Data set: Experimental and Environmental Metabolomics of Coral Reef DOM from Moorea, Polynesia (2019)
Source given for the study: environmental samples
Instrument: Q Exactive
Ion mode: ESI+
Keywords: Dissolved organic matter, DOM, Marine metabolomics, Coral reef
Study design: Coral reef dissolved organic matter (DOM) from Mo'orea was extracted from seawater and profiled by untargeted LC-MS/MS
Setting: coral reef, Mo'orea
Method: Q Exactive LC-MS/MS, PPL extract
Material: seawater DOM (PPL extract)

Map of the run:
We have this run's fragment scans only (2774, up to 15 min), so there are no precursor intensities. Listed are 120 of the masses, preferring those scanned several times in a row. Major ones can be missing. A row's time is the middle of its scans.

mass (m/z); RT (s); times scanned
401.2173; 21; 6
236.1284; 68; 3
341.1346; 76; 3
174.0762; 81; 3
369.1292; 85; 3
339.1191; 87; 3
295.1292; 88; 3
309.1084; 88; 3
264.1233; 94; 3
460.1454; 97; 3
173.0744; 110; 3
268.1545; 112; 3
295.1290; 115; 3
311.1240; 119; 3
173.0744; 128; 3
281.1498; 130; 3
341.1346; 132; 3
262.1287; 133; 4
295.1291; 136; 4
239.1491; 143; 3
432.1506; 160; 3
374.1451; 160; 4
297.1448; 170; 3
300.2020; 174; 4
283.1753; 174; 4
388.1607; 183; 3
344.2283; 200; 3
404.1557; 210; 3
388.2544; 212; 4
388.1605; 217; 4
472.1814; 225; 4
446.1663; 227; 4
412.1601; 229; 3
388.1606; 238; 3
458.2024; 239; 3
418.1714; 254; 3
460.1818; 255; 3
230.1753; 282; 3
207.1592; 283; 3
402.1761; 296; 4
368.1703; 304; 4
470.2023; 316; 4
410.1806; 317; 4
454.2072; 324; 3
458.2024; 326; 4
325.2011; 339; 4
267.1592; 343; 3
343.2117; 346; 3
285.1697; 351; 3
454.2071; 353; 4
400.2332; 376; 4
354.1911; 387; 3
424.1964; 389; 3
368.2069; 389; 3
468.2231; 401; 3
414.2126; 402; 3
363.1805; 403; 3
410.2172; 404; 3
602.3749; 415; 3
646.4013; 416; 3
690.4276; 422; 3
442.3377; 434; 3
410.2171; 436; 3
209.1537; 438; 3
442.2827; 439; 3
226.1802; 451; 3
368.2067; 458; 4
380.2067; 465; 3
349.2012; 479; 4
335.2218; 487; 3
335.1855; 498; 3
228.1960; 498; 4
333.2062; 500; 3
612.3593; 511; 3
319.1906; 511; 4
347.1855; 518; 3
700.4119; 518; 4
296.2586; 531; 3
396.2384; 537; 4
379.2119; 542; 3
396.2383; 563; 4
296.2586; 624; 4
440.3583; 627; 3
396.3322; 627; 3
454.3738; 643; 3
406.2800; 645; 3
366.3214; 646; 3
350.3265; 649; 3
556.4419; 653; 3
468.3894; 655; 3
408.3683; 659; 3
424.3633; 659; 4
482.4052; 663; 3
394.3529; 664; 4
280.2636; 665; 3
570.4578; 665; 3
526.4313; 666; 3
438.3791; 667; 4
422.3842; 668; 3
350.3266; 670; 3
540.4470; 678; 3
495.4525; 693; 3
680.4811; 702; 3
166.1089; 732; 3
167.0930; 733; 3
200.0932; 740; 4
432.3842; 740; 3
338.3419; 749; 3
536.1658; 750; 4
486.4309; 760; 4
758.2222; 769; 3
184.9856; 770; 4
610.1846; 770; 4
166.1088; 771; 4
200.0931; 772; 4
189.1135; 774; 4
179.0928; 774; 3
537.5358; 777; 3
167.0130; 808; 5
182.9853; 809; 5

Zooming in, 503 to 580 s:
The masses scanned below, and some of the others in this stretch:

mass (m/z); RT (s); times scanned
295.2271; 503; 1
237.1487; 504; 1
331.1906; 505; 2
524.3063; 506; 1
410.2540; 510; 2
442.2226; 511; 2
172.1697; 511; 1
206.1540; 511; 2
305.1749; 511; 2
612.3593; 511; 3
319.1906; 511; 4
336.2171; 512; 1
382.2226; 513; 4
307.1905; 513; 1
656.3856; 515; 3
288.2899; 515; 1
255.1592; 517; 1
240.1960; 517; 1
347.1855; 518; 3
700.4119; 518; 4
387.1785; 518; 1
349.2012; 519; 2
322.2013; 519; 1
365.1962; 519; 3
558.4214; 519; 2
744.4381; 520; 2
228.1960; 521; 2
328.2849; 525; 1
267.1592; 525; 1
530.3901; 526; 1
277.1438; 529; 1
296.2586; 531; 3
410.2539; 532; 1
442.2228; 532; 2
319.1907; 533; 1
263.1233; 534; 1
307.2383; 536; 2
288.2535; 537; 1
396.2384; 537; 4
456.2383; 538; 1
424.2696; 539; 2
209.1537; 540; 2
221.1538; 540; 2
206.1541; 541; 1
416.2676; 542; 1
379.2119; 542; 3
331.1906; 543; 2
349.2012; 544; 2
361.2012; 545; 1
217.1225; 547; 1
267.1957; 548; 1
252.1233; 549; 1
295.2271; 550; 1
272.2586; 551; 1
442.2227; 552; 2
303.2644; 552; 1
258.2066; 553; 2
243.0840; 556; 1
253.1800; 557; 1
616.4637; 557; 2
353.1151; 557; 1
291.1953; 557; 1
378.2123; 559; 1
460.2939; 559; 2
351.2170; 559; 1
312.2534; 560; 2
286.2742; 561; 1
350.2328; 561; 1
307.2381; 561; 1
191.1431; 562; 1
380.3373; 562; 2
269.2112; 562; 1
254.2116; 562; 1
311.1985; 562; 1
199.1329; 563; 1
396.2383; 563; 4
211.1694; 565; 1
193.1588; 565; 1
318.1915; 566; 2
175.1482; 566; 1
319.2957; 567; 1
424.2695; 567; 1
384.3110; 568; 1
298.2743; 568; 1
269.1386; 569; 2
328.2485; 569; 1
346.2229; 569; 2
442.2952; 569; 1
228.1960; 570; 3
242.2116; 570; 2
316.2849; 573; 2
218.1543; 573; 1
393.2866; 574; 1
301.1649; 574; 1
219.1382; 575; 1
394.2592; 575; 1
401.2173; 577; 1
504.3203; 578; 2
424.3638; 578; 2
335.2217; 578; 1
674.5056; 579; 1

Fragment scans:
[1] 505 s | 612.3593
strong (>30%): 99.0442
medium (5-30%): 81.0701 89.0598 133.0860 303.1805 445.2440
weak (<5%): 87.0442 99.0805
C28H54NO13+; most likely C28H50O13 as [M+NH4]+. No structure assigned.
Annotated peaks: 303.1805 = C15H27O6+ | 133.0860 = C6H13O3+ | 99.0805 = C6H11O+ | 99.0442 = C5H7O2+ | 89.0598 = C4H9O2+ | 87.0442 = C4H7O2+ | 81.0701 = C6H9+

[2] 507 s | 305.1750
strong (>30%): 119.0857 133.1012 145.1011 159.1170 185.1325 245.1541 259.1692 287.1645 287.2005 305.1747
Composition C18H25O4+; not identified further.
Annotated peaks: 305.1747 = C18H25O4+ precursor | 287.1645 = C18H23O3+ loss of H2O | 259.1692 = C17H23O2+ loss of CH2O2 | 245.1541 = C16H21O2+ loss of C2H4O2 | 185.1325 = C14H17+ | 159.1170 = C12H15+ | 145.1011 = C11H13+ | 133.1012 = C10H13+ | 119.0857 = C9H11+

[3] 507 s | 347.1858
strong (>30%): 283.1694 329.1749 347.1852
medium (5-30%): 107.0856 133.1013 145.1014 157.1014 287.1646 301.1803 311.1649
Composition C20H27O5+; not identified further.
Annotated peaks: 347.1852 = C20H27O5+ precursor | 329.1749 = C20H25O4+ loss of H2O | 311.1649 = C20H23O3+ loss of 2 H2O | 301.1803 = C19H25O3+ loss of CH2O2 | 287.1646 = C18H23O3+ loss of C2H4O2 | 283.1694 = C19H23O2+ loss of CH2O2 + H2O | 157.1014 = C12H13+ | 145.1014 = C11H13+ | 133.1013 = C10H13+ | 107.0856 = C8H11+

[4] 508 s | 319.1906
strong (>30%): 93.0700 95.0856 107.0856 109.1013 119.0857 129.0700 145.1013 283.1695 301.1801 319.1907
Composition C19H27O4+; not identified further.
Annotated peaks: 319.1907 = C19H27O4+ precursor | 301.1801 = C19H25O3+ loss of H2O | 283.1695 = C19H23O2+ loss of 2 H2O | 145.1013 = C11H13+ | 129.0700 = C10H9+ | 119.0857 = C9H11+ | 109.1013 = C8H13+ | 107.0856 = C8H11+ | 95.0856 = C7H11+ | 93.0700 = C7H9+

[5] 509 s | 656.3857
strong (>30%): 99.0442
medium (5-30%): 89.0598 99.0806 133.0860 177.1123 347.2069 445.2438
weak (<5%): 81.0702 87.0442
C30H58NO14+; most likely C30H54O14 as [M+NH4]+. No structure assigned.
Annotated peaks: 347.2069 = C17H31O7+ | 177.1123 = C8H17O4+ | 133.0860 = C6H13O3+ | 99.0806 = C6H11O+ | 99.0442 = C5H7O2+ | 89.0598 = C4H9O2+ | 87.0442 = C4H7O2+ | 81.0702 = C6H9+

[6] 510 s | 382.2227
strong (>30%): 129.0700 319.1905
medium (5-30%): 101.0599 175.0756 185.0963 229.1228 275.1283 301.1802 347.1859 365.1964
C20H32NO6+; most likely C20H28O6 as [M+NH4]+. No structure assigned.
Annotated peaks: 365.1964 = C20H29O6+ loss of NH3 | 347.1859 = C20H27O5+ loss of H2O + NH3 | 319.1905 = C19H27O4+ loss of CH5NO2 | 301.1802 = C19H25O3+ | 185.0963 = C13H13O+ | 175.0756 = C11H11O2+ | 129.0700 = C10H9+ | 101.0599 = C5H9O2+

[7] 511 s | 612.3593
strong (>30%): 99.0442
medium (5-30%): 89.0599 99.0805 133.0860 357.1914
C28H54NO13+; most likely C28H50O13 as [M+NH4]+. No structure assigned. Likely class: Carboxylic acids and derivatives.
Annotated peaks: 133.0860 = C6H13O3+ | 99.0805 = C6H11O+ | 99.0442 = C5H7O2+ | 89.0599 = C4H9O2+

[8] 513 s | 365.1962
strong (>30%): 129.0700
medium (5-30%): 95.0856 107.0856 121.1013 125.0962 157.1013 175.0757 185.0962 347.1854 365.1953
C20H29O6+; most likely C20H28O6 as [M+H]+. No structure assigned.
Annotated peaks: 365.1953 = C20H29O6+ precursor | 347.1854 = C20H27O5+ loss of H2O | 185.0962 = C13H13O+ | 175.0757 = C11H11O2+ | 157.1013 = C12H13+ | 129.0700 = C10H9+ | 125.0962 = C8H13O+ | 121.1013 = C9H13+ | 107.0856 = C8H11+ | 95.0856 = C7H11+

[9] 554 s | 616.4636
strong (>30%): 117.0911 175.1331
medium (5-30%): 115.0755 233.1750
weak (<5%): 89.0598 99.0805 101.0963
PPG (10), CC(O)COC(C)COC(C)COC(C)COC(C)COC(C)COC(C)COC(C)COC(C)COC(C)CO or a close isomer (C30H62O11, [M+NH4]+).
Annotated peaks: 233.1750 = C12H25O4+ | 175.1331 = C9H19O3+ | 117.0911 = C6H13O2+ | 115.0755 = C6H11O2+ | 101.0963 = C6H13O+ | 99.0805 = C6H11O+ | 89.0598 = C4H9O2+
Chance of each structure for C30H62O11 [M+NH4]+: PPG (10), CC(O)COC(C)COC(C)COC(C)COC(C)COC(C)COC(C)COC(C)COC(C)COC(C)CO (0.48) | CC(O)COC(C)COC(C)COC(C)COC(C)COCC(C)OCC(C)OCC(C)OCC(C)OCC(C)O (0.10) | none of these (0.42)

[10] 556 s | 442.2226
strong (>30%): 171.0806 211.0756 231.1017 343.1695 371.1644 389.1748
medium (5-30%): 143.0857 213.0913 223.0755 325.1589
C25H32NO6+; most likely C25H28O6 as [M+NH4]+. No structure assigned.
Annotated peaks: 389.1748 = C25H25O4+ loss of 2 H2O + NH3 | 371.1644 = C25H23O3+ | 343.1695 = C24H23O2+ | 325.1589 = C24H21O+ | 231.1017 = C14H15O3+ | 223.0755 = C15H11O2+ | 213.0913 = C14H13O2+ | 211.0756 = C14H11O2+ | 171.0806 = C12H11O+ | 143.0857 = C11H11+

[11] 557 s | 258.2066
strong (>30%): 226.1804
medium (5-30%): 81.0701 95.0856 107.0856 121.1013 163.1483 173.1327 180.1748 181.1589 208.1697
Composition C14H28NO3+; not identified further. Likely class: Fatty Acyls.
Annotated peaks: 226.1804 = C13H24NO2+ loss of CH4O | 208.1697 = C13H22NO+ | 181.1589 = C12H21O+ loss of C2H7NO2 | 180.1748 = C12H22N+ loss of C2H6O3 | 173.1327 = C13H17+ | 163.1483 = C12H19+ | 121.1013 = C9H13+ | 107.0856 = C8H11+ | 95.0856 = C7H11+ | 81.0701 = C6H9+

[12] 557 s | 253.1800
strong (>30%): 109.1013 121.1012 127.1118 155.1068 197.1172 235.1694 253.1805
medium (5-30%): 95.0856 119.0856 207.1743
Composition C15H25O3+; not identified further.
Annotated peaks: 253.1805 = C15H25O3+ precursor | 235.1694 = C15H23O2+ loss of H2O | 207.1743 = C14H23O+ loss of CH2O2 | 197.1172 = C11H17O3+ loss of C4H8 | 155.1068 = C9H15O2+ loss of C6H10O | 127.1118 = C8H15O+ | 121.1012 = C9H13+ | 119.0856 = C9H11+ | 109.1013 = C8H13+ | 95.0856 = C7H11+

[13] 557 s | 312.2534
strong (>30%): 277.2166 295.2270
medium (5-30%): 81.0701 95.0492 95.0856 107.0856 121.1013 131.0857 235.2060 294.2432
Composition C18H34NO3+; not identified further.
Annotated peaks: 295.2270 = C18H31O3+ loss of NH3 | 294.2432 = C18H32NO2+ loss of H2O | 277.2166 = C18H29O2+ loss of H2O + NH3 | 235.2060 = C16H27O+ loss of C2H7NO2 | 131.0857 = C10H11+ | 121.1013 = C9H13+ | 107.0856 = C8H11+ | 95.0856 = C7H11+ | 95.0492 = C6H7O+ | 81.0701 = C6H9+

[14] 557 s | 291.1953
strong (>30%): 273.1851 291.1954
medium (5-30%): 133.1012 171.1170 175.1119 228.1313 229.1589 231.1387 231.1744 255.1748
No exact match. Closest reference: parthenolide, C=C1C(=O)OC2C1CCC(C)=CCCC1(C)OC21 ([M+H]+ 249.1485), shifted by +42.0470 (+C3H6). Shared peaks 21, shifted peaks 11. That gives C18H26O3 ([M+H]+). The link is tentative.
Annotated peaks: 291.1954 = C18H27O3+ precursor | 273.1851 = C18H25O2+ loss of H2O | 255.1748 = C18H23O+ loss of 2 H2O | 231.1744 = C16H23O+ loss of C2H4O2 | 231.1387 = C15H19O2+ loss of C3H8O | 175.1119 = C12H15O+ | 171.1170 = C13H15+ | 133.1012 = C10H13+

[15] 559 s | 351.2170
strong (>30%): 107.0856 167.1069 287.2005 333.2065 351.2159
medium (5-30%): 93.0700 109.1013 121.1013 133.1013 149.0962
Composition C20H31O5+; not identified further.
Annotated peaks: 351.2159 = C20H31O5+ precursor | 333.2065 = C20H29O4+ loss of H2O | 287.2005 = C19H27O2+ loss of CH2O2 + H2O | 167.1069 = C10H15O2+ | 149.0962 = C10H13O+ | 133.1013 = C10H13+ | 121.1013 = C9H13+ | 109.1013 = C8H13+ | 107.0856 = C8H11+ | 93.0700 = C7H9+

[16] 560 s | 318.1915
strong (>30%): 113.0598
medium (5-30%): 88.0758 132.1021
C15H28NO6+; most likely C15H24O6 as [M+NH4]+. No structure assigned.
Annotated peaks: 113.0598 = C6H9O2+

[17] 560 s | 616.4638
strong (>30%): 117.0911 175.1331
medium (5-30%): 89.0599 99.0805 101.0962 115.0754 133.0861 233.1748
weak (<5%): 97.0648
PPG (10), CC(O)COC(C)COC(C)COC(C)COC(C)COC(C)COC(C)COC(C)COC(C)COC(C)CO or a close isomer (C30H62O11, [M+NH4]+). Likely class: Organooxygen compounds.
Annotated peaks: 233.1748 = C12H25O4+ | 175.1331 = C9H19O3+ | 133.0861 = C6H13O3+ | 117.0911 = C6H13O2+ | 115.0754 = C6H11O2+ | 101.0962 = C6H13O+ | 99.0805 = C6H11O+ | 97.0648 = C6H9O+ | 89.0599 = C4H9O2+
Chance of each structure for C30H62O11 [M+NH4]+: PPG (10), CC(O)COC(C)COC(C)COC(C)COC(C)COC(C)COC(C)COC(C)COC(C)COC(C)CO (0.47) | CC(O)COC(C)COC(C)COC(C)COC(C)COCC(C)OCC(C)OCC(C)OCC(C)OCC(C)O (0.10) | none of these (0.43)

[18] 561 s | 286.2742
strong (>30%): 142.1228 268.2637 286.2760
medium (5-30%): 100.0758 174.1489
Composition C17H36NO2+; not identified further.
Annotated peaks: 286.2760 = C17H36NO2+ precursor | 268.2637 = C17H34NO+ loss of H2O | 174.1489 = C9H20NO2+ | 142.1228 = C8H16NO+ | 100.0758 = C5H10NO+

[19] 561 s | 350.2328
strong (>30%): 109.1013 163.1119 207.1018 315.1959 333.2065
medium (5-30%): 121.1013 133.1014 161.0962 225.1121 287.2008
C20H32NO4+; most likely C20H28O4 as [M+NH4]+. No structure assigned.
Annotated peaks: 333.2065 = C20H29O4+ loss of NH3 | 315.1959 = C20H27O3+ loss of H2O + NH3 | 287.2008 = C19H27O2+ loss of CH5NO2 | 225.1121 = C12H17O4+ | 207.1018 = C12H15O3+ | 163.1119 = C11H15O+ | 161.0962 = C11H13O+ | 133.1014 = C10H13+ | 121.1013 = C9H13+ | 109.1013 = C8H13+

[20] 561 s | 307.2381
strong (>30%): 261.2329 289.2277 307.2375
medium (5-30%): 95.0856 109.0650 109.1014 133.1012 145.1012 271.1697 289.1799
Composition C18H31N2O2+; not identified further.
Annotated peaks: 307.2375 = C18H31N2O2+ precursor | 289.2277 = C18H29N2O+ loss of H2O | 261.2329 = C17H29N2+ loss of CH2O2 | 145.1012 = C11H13+ | 133.1012 = C10H13+ | 109.1014 = C8H13+ | 109.0650 = C7H9O+ | 95.0856 = C7H11+

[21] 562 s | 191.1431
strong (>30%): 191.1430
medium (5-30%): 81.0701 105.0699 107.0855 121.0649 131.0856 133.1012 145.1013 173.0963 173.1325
Composition C13H19O+; not identified further.
Annotated peaks: 191.1430 = C13H19O+ precursor | 173.1325 = C13H17+ loss of H2O | 145.1013 = C11H13+ loss of C2H6O | 133.1012 = C10H13+ loss of C3H6O | 131.0856 = C10H11+ loss of C3H8O | 121.0649 = C8H9O+ loss of C5H10 | 107.0855 = C8H11+ loss of C5H8O | 105.0699 = C8H9+ loss of C5H10O | 81.0701 = C6H9+

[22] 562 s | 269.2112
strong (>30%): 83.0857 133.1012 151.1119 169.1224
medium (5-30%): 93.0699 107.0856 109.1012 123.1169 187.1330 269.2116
Composition C16H29O3+; not identified further.
Annotated peaks: 269.2116 = C16H29O3+ precursor | 187.1330 = C10H19O3+ loss of C6H10 | 169.1224 = C10H17O2+ | 151.1119 = C10H15O+ | 133.1012 = C10H13+ | 123.1169 = C9H15+ | 109.1012 = C8H13+ | 107.0856 = C8H11+ | 93.0699 = C7H9+ | 83.0857 = C6H11+

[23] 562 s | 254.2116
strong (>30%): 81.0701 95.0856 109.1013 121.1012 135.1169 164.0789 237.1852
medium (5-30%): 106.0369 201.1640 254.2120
Composition C15H28NO2+; not identified further.
Annotated peaks: 254.2120 = C15H28NO2+ precursor | 237.1852 = C15H25O2+ loss of NH3 | 201.1640 = C15H21+ loss of 2 H2O + NH3 | 135.1169 = C10H15+ | 121.1012 = C9H13+ | 109.1013 = C8H13+ | 95.0856 = C7H11+ | 81.0701 = C6H9+

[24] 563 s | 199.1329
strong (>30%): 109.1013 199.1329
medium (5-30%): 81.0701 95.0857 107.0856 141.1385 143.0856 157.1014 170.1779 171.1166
Composition C11H19O3+; not identified further.
Annotated peaks: 199.1329 = C11H19O3+ precursor | 109.1013 = C8H13+ loss of C3H6O3 | 107.0856 = C8H11+ loss of C3H8O3 | 95.0857 = C7H11+ | 81.0701 = C6H9+

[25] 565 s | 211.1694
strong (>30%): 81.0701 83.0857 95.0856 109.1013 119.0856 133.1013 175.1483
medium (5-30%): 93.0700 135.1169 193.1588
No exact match. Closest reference: 3-hydroxylauric acid, CCCCCCCCCC(O)CC(=O)O ([M+H-H2O]+ 199.1693), shifted by +12.0000 (+C). 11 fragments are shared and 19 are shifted. That gives C13H23O2+. The scaffold is a hypothesis.
Annotated peaks: 193.1588 = C13H21O+ loss of H2O | 175.1483 = C13H19+ loss of 2 H2O | 135.1169 = C10H15+ loss of C3H8O2 | 133.1013 = C10H13+ | 109.1013 = C8H13+ | 95.0856 = C7H11+ | 93.0700 = C7H9+ | 83.0857 = C6H11+ | 81.0701 = C6H9+

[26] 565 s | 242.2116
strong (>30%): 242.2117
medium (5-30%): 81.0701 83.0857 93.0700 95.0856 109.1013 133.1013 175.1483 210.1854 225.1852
Composition C14H28NO2+; not identified further.
Annotated peaks: 242.2117 = C14H28NO2+ precursor | 225.1852 = C14H25O2+ loss of NH3 | 210.1854 = C13H24NO+ loss of CH4O | 175.1483 = C13H19+ | 133.1013 = C10H13+ | 109.1013 = C8H13+ | 95.0856 = C7H11+ | 93.0700 = C7H9+ | 83.0857 = C6H11+ | 81.0701 = C6H9+

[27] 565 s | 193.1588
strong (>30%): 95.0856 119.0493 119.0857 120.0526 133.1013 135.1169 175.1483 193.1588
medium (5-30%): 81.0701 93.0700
Composition C13H21O+; not identified further. May be an in-source fragment.
Annotated peaks: 193.1588 = C13H21O+ precursor | 175.1483 = C13H19+ loss of H2O | 135.1169 = C10H15+ loss of C3H6O | 133.1013 = C10H13+ loss of C3H8O | 119.0857 = C9H11+ loss of C4H10O | 95.0856 = C7H11+ loss of C6H10O | 93.0700 = C7H9+ | 81.0701 = C6H9+

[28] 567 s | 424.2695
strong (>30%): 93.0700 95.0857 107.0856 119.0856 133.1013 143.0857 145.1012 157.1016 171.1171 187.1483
Composition C23H38NO6+; not identified further.
Annotated peaks: 187.1483 = C14H19+ | 171.1171 = C13H15+ | 157.1016 = C12H13+ | 145.1012 = C11H13+ | 143.0857 = C11H11+ | 133.1013 = C10H13+ | 119.0856 = C9H11+ | 107.0856 = C8H11+ | 95.0857 = C7H11+ | 93.0700 = C7H9+

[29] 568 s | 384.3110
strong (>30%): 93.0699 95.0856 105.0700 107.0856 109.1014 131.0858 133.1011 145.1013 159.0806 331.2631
Composition C22H42NO4+; not identified further.
Annotated peaks: 331.2631 = C22H35O2+ loss of 2 H2O + NH3 | 159.0806 = C11H11O+ | 145.1013 = C11H13+ | 133.1011 = C10H13+ | 131.0858 = C10H11+ | 109.1014 = C8H13+ | 107.0856 = C8H11+ | 105.0700 = C8H9+ | 95.0856 = C7H11+ | 93.0699 = C7H9+

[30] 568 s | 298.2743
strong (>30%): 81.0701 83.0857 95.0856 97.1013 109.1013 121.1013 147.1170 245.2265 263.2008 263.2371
Composition C18H36NO2+; not identified further.
Annotated peaks: 263.2371 = C18H31O+ loss of H2O + NH3 | 245.2265 = C18H29+ loss of 2 H2O + NH3 | 147.1170 = C11H15+ | 121.1013 = C9H13+ | 109.1013 = C8H13+ | 97.1013 = C7H13+ | 95.0856 = C7H11+ | 83.0857 = C6H11+ | 81.0701 = C6H9+

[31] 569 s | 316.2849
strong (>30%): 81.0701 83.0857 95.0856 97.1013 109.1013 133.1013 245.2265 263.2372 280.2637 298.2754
Composition C18H38NO3+; not identified further.
Annotated peaks: 280.2637 = C18H34NO+ loss of 2 H2O | 263.2372 = C18H31O+ loss of 2 H2O + NH3 | 245.2265 = C18H29+ | 133.1013 = C10H13+ | 109.1013 = C8H13+ | 97.1013 = C7H13+ | 95.0856 = C7H11+ | 83.0857 = C6H11+ | 81.0701 = C6H9+

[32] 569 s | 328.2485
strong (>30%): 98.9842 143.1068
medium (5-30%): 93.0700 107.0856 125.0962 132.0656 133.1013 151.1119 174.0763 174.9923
C18H34NO4+; most likely C18H30O4 as [M+NH4]+. No structure assigned. Much of the strong signal is not assigned to this ion.

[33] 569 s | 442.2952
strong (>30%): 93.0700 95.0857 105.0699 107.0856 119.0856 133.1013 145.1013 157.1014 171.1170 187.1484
Composition C27H40NO4+; not identified further.
Annotated peaks: 187.1484 = C14H19+ | 171.1170 = C13H15+ | 157.1014 = C12H13+ | 145.1013 = C11H13+ | 133.1013 = C10H13+ | 119.0856 = C9H11+ | 107.0856 = C8H11+ | 105.0699 = C8H9+ | 95.0857 = C7H11+ | 93.0700 = C7H9+

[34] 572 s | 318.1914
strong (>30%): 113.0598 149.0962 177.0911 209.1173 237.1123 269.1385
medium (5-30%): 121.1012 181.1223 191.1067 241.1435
C15H28NO6+; most likely C15H24O6 as [M+NH4]+. No structure assigned.
Annotated peaks: 269.1385 = C14H21O5+ | 241.1435 = C13H21O4+ loss of C2H7NO2 | 237.1123 = C13H17O4+ | 209.1173 = C12H17O3+ | 191.1067 = C12H15O2+ | 181.1223 = C11H17O2+ | 149.0962 = C10H13O+ | 121.1012 = C9H13+ | 113.0598 = C6H9O2+

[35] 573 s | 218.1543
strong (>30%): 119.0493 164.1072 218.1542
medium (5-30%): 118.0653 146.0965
C14H20NO+; most likely C14H19NO as [M+H]+. No structure assigned. Likely class: Benzene and substituted derivatives.
Annotated peaks: 218.1542 = C14H20NO+ precursor | 164.1072 = C10H14NO+ loss of C4H6 | 146.0965 = C10H12N+ loss of C4H8O | 119.0493 = C8H7O+ loss of C6H13N | 118.0653 = C8H8N+

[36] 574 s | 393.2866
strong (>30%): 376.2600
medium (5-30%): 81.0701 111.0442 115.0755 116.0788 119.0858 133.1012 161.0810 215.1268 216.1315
Best ion formula, uncertain: C21H37N4O3+.
Annotated peaks: 376.2600 = C21H34N3O3+ loss of NH3 | 133.1012 = C10H13+ | 119.0858 = C9H11+ | 115.0755 = C6H11O2+ | 111.0442 = C6H7O2+ | 81.0701 = C6H9+

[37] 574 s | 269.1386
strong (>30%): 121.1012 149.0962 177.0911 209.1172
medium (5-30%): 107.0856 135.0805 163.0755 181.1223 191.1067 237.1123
Composition C14H21O5+; not identified further.
Annotated peaks: 237.1123 = C13H17O4+ loss of CH4O | 209.1172 = C12H17O3+ loss of C2H4O2 | 191.1067 = C12H15O2+ loss of C2H6O3 | 181.1223 = C11H17O2+ loss of C3H4O3 | 177.0911 = C11H13O2+ loss of C3H8O3 | 163.0755 = C10H11O2+ | 149.0962 = C10H13O+ | 135.0805 = C9H11O+ | 121.1012 = C9H13+ | 107.0856 = C8H11+

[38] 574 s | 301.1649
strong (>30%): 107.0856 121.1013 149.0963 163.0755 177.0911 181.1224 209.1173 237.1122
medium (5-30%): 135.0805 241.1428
C15H25O6+; most likely C15H24O6 as [M+H]+. No structure assigned.
Annotated peaks: 241.1428 = C13H21O4+ loss of C2H4O2 | 237.1122 = C13H17O4+ | 209.1173 = C12H17O3+ loss of C3H8O3 | 181.1224 = C11H17O2+ | 163.0755 = C10H11O2+ | 149.0963 = C10H13O+ | 135.0805 = C9H11O+ | 121.1013 = C9H13+ | 107.0856 = C8H11+

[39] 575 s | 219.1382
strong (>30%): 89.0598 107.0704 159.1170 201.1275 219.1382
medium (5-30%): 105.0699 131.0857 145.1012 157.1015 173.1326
Composition C14H19O2+; not identified further.
Annotated peaks: 219.1382 = C14H19O2+ precursor | 201.1275 = C14H17O+ loss of H2O | 173.1326 = C13H17+ loss of CH2O2 | 159.1170 = C12H15+ loss of C2H4O2 | 157.1015 = C12H13+ loss of C2H6O2 | 145.1012 = C11H13+ loss of C3H6O2 | 131.0857 = C10H11+ loss of C4H8O2 | 105.0699 = C8H9+

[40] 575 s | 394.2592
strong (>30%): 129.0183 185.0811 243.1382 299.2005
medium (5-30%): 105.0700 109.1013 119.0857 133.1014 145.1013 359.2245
C22H36NO5+; most likely C22H32O5 as [M+NH4]+. No structure assigned.
Annotated peaks: 299.2005 = C20H27O2+ | 185.0811 = C9H13O4+ | 145.1013 = C11H13+ | 133.1014 = C10H13+ | 129.0183 = C5H5O4+ | 119.0857 = C9H11+ | 109.1013 = C8H13+ | 105.0700 = C8H9+

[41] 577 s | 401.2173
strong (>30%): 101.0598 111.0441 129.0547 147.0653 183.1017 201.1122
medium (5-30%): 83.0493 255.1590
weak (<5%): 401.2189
Composition C20H33O8+; not identified further.
Annotated peaks: 401.2189 = C20H33O8+ precursor | 255.1590 = C14H23O4+ | 201.1122 = C10H17O4+ | 183.1017 = C10H15O3+ | 147.0653 = C6H11O4+ | 129.0547 = C6H9O3+ | 111.0441 = C6H7O2+ | 101.0598 = C5H9O2+ | 83.0493 = C5H7O+

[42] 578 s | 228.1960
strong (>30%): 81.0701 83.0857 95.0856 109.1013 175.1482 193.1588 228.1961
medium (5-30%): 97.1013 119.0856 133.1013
Composition C13H26NO2+; not identified further. Likely class: Fatty Acyls.
Annotated peaks: 228.1961 = C13H26NO2+ precursor | 193.1588 = C13H21O+ loss of H2O + NH3 | 175.1482 = C13H19+ loss of 2 H2O + NH3 | 133.1013 = C10H13+ | 119.0856 = C9H11+ | 109.1013 = C8H13+ | 97.1013 = C7H13+ | 95.0856 = C7H11+ | 83.0857 = C6H11+ | 81.0701 = C6H9+

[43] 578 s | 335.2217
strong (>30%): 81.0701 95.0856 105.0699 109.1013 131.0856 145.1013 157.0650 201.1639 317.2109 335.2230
C20H31O4+; most likely C20H30O4 as [M+H]+. No structure assigned.
Annotated peaks: 335.2230 = C20H31O4+ precursor | 317.2109 = C20H29O3+ loss of H2O | 201.1639 = C15H21+ | 157.0650 = C11H9O+ | 145.1013 = C11H13+ | 131.0856 = C10H11+ | 109.1013 = C8H13+ | 105.0699 = C8H9+ | 95.0856 = C7H11+ | 81.0701 = C6H9+

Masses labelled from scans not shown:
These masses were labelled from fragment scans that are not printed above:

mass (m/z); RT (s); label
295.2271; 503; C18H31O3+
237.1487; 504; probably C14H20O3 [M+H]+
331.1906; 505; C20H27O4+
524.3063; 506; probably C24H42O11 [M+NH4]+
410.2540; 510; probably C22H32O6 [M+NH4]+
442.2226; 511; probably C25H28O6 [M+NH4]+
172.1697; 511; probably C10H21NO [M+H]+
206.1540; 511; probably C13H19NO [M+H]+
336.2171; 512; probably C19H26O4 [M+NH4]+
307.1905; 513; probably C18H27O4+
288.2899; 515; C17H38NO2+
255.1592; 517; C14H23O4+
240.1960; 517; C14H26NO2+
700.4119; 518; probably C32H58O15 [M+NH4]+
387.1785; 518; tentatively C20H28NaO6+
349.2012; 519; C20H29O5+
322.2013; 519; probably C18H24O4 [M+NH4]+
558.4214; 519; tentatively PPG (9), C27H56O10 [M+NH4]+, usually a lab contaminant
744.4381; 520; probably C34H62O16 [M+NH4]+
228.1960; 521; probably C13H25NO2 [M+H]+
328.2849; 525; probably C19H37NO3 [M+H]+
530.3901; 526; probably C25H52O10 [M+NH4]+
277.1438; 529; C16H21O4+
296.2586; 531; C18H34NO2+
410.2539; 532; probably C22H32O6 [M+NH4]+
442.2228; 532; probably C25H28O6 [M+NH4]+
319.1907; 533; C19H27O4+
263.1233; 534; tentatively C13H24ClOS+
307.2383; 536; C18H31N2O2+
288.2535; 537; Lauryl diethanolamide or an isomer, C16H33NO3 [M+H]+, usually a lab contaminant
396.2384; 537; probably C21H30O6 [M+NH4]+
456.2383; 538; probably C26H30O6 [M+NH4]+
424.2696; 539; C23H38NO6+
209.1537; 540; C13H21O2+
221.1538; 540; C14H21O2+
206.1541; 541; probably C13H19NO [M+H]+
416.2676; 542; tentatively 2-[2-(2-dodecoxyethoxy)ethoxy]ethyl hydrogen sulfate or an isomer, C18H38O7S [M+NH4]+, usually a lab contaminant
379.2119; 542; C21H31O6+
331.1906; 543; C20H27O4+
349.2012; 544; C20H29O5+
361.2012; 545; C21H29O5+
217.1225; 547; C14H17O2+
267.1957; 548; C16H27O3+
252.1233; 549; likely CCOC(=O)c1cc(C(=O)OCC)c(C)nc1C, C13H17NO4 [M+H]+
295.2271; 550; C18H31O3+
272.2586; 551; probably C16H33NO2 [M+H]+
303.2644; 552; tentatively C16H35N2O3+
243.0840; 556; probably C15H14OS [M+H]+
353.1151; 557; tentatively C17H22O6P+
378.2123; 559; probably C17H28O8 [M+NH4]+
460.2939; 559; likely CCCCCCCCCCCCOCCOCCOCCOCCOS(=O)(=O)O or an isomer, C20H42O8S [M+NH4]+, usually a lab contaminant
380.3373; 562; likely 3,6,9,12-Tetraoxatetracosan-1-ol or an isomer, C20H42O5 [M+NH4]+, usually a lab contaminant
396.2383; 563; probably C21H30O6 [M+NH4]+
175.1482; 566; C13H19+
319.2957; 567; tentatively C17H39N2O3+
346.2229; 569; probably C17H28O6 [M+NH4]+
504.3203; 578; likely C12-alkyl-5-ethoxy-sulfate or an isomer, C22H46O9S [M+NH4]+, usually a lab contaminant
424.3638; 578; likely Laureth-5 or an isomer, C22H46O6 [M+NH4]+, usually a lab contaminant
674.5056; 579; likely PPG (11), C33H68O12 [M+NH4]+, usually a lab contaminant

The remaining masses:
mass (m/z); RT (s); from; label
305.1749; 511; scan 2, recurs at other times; C18H25O4+ (perhaps background, or a peak's tail)
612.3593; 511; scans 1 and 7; probably C28H50O13 [M+NH4]+
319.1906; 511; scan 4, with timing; probably [M+H]+ of the molecule that gives 336.2171 (C19H26O4)
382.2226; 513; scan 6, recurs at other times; probably C20H28O6 [M+NH4]+ (perhaps background, or a peak's tail)
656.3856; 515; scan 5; probably C30H54O14 [M+NH4]+
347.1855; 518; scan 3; C20H27O5+
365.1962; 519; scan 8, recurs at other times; probably C20H28O6 [M+H]+ (perhaps background, or a peak's tail)
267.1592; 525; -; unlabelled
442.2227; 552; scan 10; probably C25H28O6 [M+NH4]+
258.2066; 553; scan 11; C14H28NO3+
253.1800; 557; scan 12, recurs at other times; C15H25O3+ (perhaps background, or a peak's tail)
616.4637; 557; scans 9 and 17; PPG (10) or an isomer, C30H62O11 [M+NH4]+, usually a lab contaminant
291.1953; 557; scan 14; probably C18H26O3 [M+H]+
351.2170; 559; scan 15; C20H31O5+
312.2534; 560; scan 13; C18H34NO3+
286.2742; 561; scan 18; C17H36NO2+
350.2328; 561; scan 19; probably C20H28O4 [M+NH4]+
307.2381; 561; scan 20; C18H31N2O2+
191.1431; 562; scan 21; C13H19O+
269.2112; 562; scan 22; C16H29O3+
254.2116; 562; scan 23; C15H28NO2+
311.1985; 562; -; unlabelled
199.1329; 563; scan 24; C11H19O3+
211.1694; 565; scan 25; C13H23O2+
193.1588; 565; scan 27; C13H21O+
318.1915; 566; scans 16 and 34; probably C15H24O6 [M+NH4]+
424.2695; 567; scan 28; C23H38NO6+
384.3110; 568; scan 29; C22H42NO4+
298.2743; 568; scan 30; C18H36NO2+
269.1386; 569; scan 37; C14H21O5+
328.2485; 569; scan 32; probably C18H30O4 [M+NH4]+ (the spectrum may be mixed)
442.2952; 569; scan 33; C27H40NO4+
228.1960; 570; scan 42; C13H26NO2+
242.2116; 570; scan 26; C14H28NO2+
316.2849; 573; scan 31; C18H38NO3+
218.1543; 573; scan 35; probably C14H19NO [M+H]+
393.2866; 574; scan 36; tentatively C21H37N4O3+
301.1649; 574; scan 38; probably C15H24O6 [M+H]+
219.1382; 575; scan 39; C14H19O2+
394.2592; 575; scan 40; probably C22H32O5 [M+NH4]+
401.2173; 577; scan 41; C20H33O8+
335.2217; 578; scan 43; probably C20H30O4 [M+H]+

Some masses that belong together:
- At 512 s, 2 masses probably come from one molecule, C19H26O4: 336.2171 [M+NH4]+ and 319.1906 [M+H]+.